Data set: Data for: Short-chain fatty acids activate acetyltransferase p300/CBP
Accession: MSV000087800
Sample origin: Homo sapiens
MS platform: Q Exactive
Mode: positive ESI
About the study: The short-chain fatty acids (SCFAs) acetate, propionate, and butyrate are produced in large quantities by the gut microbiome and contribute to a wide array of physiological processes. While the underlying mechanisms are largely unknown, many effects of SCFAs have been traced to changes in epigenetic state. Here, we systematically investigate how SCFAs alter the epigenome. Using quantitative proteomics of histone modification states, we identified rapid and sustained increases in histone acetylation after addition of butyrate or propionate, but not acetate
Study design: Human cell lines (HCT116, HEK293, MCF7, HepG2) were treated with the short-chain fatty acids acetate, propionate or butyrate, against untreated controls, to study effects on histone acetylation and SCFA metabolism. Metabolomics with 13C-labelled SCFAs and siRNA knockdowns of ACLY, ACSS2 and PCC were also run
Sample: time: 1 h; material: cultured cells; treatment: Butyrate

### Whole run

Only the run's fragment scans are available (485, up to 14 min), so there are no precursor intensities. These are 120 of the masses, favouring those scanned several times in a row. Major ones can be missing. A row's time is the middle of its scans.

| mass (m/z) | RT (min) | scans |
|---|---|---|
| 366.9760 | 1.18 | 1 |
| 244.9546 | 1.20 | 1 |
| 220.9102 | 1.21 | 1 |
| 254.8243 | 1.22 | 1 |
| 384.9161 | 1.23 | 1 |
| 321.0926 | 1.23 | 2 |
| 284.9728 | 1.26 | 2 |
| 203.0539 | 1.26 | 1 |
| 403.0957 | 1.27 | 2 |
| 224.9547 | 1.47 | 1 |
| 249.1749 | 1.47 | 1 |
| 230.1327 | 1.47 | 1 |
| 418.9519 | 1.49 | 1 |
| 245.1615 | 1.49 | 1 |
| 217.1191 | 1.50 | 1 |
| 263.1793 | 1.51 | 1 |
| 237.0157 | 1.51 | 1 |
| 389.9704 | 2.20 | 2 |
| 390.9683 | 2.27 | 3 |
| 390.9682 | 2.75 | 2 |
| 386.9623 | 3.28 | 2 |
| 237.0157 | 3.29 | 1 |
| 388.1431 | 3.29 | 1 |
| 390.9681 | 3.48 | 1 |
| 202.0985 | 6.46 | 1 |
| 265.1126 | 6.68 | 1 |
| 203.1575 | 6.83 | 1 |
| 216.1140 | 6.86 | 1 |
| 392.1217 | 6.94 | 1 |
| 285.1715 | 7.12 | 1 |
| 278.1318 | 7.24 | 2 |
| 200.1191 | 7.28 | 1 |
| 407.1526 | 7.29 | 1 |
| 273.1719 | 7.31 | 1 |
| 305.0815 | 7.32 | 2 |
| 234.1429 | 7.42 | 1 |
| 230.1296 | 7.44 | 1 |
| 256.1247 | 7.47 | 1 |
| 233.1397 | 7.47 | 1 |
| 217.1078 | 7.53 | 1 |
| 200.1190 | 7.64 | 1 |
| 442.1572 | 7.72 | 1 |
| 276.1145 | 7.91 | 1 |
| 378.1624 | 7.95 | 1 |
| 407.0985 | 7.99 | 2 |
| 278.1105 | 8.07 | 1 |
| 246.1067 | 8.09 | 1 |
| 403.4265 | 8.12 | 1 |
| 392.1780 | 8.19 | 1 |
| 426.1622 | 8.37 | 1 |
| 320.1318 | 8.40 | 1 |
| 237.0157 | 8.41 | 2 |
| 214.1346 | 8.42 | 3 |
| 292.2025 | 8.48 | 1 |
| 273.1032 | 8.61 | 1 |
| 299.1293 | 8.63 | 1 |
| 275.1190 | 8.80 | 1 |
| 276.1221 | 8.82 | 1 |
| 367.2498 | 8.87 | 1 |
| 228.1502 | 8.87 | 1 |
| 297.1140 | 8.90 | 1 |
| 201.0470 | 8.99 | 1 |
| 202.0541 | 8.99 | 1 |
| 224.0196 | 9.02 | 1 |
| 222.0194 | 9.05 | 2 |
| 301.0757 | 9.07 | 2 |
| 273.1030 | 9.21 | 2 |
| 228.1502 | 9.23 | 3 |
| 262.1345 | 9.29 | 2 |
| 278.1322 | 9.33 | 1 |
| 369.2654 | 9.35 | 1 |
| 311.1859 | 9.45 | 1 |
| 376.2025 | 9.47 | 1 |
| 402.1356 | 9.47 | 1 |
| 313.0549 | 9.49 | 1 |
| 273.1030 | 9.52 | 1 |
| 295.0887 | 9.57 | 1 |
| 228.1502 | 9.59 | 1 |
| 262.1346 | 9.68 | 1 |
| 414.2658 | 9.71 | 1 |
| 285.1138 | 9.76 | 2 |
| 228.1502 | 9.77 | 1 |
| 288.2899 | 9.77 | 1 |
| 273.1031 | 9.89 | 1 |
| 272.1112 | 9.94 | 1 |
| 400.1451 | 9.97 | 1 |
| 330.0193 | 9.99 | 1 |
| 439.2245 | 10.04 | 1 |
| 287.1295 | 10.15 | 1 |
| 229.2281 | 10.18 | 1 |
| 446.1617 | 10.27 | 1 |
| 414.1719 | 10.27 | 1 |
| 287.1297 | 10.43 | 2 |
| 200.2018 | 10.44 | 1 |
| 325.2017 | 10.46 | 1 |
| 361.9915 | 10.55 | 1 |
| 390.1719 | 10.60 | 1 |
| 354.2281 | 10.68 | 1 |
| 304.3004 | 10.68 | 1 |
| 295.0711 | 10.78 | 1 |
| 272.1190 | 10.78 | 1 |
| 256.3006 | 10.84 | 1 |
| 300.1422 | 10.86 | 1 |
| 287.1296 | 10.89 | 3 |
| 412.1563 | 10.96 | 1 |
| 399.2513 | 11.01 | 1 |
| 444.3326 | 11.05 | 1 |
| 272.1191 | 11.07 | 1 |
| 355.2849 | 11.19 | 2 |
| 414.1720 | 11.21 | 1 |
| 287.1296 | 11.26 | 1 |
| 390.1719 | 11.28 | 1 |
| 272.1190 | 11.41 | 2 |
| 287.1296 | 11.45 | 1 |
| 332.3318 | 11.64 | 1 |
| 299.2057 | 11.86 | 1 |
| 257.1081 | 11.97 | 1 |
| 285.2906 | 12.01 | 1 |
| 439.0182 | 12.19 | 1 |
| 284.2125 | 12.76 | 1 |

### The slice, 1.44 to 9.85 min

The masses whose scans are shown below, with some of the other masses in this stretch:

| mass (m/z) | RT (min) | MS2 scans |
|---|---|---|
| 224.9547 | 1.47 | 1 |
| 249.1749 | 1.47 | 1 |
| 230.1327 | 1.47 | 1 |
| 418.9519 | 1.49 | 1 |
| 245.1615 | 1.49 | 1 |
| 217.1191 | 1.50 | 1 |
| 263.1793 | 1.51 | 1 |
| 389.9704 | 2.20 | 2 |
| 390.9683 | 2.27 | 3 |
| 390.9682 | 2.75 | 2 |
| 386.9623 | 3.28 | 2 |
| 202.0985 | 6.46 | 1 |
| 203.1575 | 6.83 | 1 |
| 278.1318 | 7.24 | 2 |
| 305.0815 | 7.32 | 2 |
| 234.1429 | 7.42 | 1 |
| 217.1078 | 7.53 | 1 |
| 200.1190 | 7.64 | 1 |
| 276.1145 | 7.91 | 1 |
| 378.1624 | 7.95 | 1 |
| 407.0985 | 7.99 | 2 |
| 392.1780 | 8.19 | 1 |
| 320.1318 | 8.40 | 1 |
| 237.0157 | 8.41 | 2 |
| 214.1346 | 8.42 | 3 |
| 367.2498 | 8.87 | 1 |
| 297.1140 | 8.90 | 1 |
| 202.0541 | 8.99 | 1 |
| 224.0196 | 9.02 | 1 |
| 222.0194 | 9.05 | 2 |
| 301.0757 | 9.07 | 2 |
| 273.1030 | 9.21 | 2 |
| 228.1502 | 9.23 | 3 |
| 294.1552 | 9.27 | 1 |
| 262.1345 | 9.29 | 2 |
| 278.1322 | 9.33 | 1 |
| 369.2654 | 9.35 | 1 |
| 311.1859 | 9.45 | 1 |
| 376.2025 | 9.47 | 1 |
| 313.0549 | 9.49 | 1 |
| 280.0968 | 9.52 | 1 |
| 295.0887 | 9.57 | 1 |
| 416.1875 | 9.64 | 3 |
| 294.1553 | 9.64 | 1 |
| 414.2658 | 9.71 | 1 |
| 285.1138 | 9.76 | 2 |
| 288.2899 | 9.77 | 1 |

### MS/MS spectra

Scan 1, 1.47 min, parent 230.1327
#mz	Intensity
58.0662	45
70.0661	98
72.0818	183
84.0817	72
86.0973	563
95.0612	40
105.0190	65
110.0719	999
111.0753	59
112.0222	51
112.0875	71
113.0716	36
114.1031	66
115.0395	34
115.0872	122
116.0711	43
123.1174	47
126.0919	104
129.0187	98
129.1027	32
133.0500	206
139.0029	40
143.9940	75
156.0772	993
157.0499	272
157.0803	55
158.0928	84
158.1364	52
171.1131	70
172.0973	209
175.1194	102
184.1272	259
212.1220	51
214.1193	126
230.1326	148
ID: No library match. No formula scored well. Precursor loses CH2O2 to 184.1272. By mass alone: 126.0919 C7H12NO+, 115.0872 C5H11N2O+, 114.1031 C5H12N3+, 112.0875 C5H10N3+, 110.0719 C5H8N3+.

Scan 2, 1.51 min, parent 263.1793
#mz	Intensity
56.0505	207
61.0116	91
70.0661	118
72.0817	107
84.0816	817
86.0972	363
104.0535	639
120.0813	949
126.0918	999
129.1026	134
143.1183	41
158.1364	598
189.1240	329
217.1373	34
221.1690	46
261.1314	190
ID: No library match. No formula scored well. By mass alone: 129.1026 C6H13N2O+, 86.0972 C5H12N+.

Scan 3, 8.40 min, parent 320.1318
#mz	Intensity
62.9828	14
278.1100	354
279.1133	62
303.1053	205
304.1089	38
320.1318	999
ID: C18H15FN5+; most likely C18H14FN5 as [M+H]+. No structure assigned.
Peak assignments:
m/z 278.1100 C17H13FN3+ loss of CH2N2
m/z 303.1053 C18H12FN4+ loss of NH3
m/z 320.1318 precursor
Possible structures for C18H14FN5 [M+H]+ (probability):
0.29 N=c1c2cc(-c3ccc(F)cc3)n(-c3ccccc3)c2ncn1N
0.71 something else

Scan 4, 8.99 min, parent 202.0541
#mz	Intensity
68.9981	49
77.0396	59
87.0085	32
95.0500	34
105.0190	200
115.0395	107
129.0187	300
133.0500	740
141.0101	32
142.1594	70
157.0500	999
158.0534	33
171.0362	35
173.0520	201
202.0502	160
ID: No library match. No formula scored well. By mass alone: 115.0395 C5H7O3+.

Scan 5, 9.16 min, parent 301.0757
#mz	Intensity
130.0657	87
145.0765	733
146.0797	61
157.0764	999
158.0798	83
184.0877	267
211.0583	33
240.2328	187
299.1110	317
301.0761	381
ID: Ion formula probably C18H15NaOP+. This ion alone may not settle the call.

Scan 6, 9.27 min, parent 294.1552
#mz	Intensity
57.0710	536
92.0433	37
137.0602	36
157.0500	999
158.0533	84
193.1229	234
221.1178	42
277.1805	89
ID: Tentatively Triethyl citrate, CCOC(=O)CC(O)(CC(=O)OCC)C(=O)OCC (C12H20O7, [M+NH4]+).
Peak assignments:
m/z 57.0710 C4H9+
Possible structures for C12H20O7 [M+NH4]+ (probability):
0.63 Triethyl citrate, CCOC(=O)CC(O)(CC(=O)OCC)C(=O)OCC
0.37 something else

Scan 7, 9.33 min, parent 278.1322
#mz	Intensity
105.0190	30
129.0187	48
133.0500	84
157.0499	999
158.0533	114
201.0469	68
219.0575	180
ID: Likely Triethyl citrate, CCOC(=O)CC(O)(CC(=O)OCC)C(=O)OCC (C12H20O7, [M+H]+). What was isolated is the M+1 isotope of that ion.

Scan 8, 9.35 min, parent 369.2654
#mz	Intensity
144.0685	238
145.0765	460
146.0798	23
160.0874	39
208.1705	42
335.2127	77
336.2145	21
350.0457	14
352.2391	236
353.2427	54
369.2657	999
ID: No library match. Ranked ion formulas (unconfirmed): C22H33N4O+, score 0.84. If right, neutral C22H32N4O, [M+H]+. If C22H33N4O+: assigned product ions: 352.2391 C22H30N3O+, 208.1705 C13H22NO+, 160.0874 C9H10N3+, 145.0765 C9H9N2+. Precursor loses NH3 to 352.2391.

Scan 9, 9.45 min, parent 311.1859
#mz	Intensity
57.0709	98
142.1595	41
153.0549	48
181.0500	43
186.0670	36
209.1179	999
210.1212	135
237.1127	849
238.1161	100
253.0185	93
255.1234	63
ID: C17H27O5+; most likely C17H26O5 as [M+H]+. No structure assigned.
Peak assignments:
m/z 57.0709 C4H9+
m/z 153.0549 C8H9O3+ loss of C9H18O2
m/z 181.0500 C9H9O4+ loss of C8H18O
m/z 209.1179 C12H17O3+ loss of C5H10O2
m/z 237.1127 C13H17O4+ loss of C4H10O
m/z 255.1234 C13H19O5+ loss of C4H8

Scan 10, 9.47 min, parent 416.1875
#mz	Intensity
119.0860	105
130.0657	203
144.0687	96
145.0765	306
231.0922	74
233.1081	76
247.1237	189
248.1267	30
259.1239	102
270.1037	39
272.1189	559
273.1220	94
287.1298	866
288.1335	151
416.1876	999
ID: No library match. No formula scored well. By mass alone: 145.0765 C9H9N2+, 130.0657 C9H8N+, 119.0860 C9H11+.

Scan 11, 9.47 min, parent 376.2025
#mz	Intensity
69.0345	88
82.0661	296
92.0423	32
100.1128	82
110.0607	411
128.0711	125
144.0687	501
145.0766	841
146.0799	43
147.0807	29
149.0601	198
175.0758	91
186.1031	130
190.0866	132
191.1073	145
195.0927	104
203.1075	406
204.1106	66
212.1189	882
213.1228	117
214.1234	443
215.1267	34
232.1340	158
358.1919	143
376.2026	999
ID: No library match. Ranked ion formulas (unconfirmed): C15H30N5O4S+, score 0.72; C23H26N3O2+, score 0.28. If right, neutral C15H29N5O4S, [M+H]+. If C15H30N5O4S+: peaks explained: 358.1919 C15H28N5O3S+, 191.1073 C12H15O2+, 190.0866 C11H12NO2+, 186.1031 C11H12N3+, 175.0758 C11H11O2+, 149.0601 C9H9O2+, 145.0766 C9H9N2+, 128.0711 C6H10NO2+, 110.0607 C6H8NO+, 100.1128 C6H14N+, 82.0661 C5H8N+, 69.0345 C4H5O+. Precursor loses H2O to 358.1919.

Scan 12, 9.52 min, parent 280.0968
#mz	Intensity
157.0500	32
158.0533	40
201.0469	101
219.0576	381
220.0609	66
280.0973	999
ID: Ion formula probably C18H16OP+. What was isolated is the M+1 isotope of that ion.

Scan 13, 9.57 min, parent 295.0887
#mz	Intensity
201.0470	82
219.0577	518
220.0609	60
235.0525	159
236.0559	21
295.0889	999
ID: Likely O=P(Oc1ccccc1)(c1ccccc1)c1ccccc1 (C18H15O2P, [M+H]+).
Peak assignments:
m/z 219.0577 C12H12O2P+ loss of C6H4
m/z 295.0889 precursor
Possible structures for C18H15O2P [M+H]+ (probability):
0.74 O=P(Oc1ccccc1)(c1ccccc1)c1ccccc1
0.26 something else

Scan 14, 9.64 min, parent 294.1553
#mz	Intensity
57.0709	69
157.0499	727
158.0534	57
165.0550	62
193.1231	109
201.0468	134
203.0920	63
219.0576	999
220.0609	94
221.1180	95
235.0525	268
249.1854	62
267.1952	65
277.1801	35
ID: Composition C12H24NO7+; not identified further. Some main peaks are unassigned, so the spectrum may be mixed.

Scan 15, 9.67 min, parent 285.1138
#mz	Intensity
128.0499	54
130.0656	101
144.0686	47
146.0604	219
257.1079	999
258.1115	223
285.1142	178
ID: Ion formula probably C18H13N4+.

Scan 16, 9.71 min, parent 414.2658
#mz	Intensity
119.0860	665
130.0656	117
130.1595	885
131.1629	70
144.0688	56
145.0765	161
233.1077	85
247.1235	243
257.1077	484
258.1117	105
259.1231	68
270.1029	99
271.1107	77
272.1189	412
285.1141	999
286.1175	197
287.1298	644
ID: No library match. No formula scored well. By mass alone: 145.0765 C9H9N2+, 130.1595 C8H20N+, 130.0656 C9H8N+, 119.0860 C9H11+.

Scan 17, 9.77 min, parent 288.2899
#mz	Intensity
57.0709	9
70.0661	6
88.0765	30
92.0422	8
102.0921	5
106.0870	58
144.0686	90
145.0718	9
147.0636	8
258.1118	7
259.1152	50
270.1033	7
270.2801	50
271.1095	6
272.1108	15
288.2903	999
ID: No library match. No formula scored well. Precursor loses H2O to 270.2801. By mass alone: 106.0870 C4H12NO2+, 102.0921 C5H12NO+, 88.0765 C4H10NO+.

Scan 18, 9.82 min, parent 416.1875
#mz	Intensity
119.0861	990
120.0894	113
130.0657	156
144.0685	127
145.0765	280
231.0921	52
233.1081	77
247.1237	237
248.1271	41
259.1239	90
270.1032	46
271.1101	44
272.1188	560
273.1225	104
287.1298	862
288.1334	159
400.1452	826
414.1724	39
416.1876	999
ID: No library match. No formula scored well. By mass alone: 145.0765 C9H9N2+, 130.0657 C9H8N+, 119.0861 C9H11+.

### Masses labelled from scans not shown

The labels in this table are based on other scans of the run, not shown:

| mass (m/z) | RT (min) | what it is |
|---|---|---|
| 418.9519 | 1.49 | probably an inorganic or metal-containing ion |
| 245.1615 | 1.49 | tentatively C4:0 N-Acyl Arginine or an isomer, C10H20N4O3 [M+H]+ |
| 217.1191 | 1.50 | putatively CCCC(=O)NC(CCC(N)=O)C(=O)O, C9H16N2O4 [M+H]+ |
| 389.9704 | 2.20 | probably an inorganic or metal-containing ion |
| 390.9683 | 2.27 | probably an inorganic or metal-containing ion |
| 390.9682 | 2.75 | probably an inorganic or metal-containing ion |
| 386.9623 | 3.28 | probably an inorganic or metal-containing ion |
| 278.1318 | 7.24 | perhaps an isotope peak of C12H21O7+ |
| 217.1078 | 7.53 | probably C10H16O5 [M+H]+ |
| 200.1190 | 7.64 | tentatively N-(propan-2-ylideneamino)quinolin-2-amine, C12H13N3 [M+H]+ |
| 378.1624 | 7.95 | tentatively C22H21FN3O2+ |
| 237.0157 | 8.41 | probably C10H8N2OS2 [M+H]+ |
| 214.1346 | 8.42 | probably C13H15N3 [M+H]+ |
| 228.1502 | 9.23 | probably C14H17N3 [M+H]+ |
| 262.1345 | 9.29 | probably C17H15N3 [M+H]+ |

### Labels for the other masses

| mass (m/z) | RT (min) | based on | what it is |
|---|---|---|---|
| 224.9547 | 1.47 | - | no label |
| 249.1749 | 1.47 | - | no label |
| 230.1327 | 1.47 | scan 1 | no label |
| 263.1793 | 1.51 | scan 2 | no label |
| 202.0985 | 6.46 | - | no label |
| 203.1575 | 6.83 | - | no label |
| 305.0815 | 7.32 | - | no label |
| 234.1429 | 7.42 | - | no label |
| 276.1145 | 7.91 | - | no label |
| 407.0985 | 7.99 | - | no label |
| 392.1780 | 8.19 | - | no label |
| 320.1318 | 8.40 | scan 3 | probably C18H14FN5 [M+H]+ |
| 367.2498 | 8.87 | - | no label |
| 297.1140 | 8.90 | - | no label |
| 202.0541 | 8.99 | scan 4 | no label |
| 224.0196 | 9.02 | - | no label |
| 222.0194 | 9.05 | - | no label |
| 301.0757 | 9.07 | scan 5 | tentatively C18H15NaOP+ |
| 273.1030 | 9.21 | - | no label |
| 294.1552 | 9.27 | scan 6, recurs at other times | tentatively Triethyl citrate, C12H20O7 [M+NH4]+, usually a lab contaminant (perhaps background, or a peak's tail) |
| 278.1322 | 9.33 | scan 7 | perhaps an isotope peak of C12H21O7+ |
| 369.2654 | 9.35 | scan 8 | no label |
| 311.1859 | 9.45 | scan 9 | probably C17H26O5 [M+H]+ |
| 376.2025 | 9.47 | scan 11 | no label |
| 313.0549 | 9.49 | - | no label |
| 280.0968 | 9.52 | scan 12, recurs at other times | perhaps an isotope peak of C18H16OP+ (perhaps background, or a peak's tail) |
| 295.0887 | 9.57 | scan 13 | likely O=P(Oc1ccccc1)(c1ccccc1)c1ccccc1, C18H15O2P [M+H]+, usually a lab contaminant |
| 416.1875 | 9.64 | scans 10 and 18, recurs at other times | no label (perhaps background, or a peak's tail) |
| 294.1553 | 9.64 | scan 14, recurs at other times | probably C12H24NO7+ (the spectrum may be mixed) (perhaps background, or a peak's tail) |
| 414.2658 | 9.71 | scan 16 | no label |
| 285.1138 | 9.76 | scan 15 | tentatively C18H13N4+ |
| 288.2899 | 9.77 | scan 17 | no label |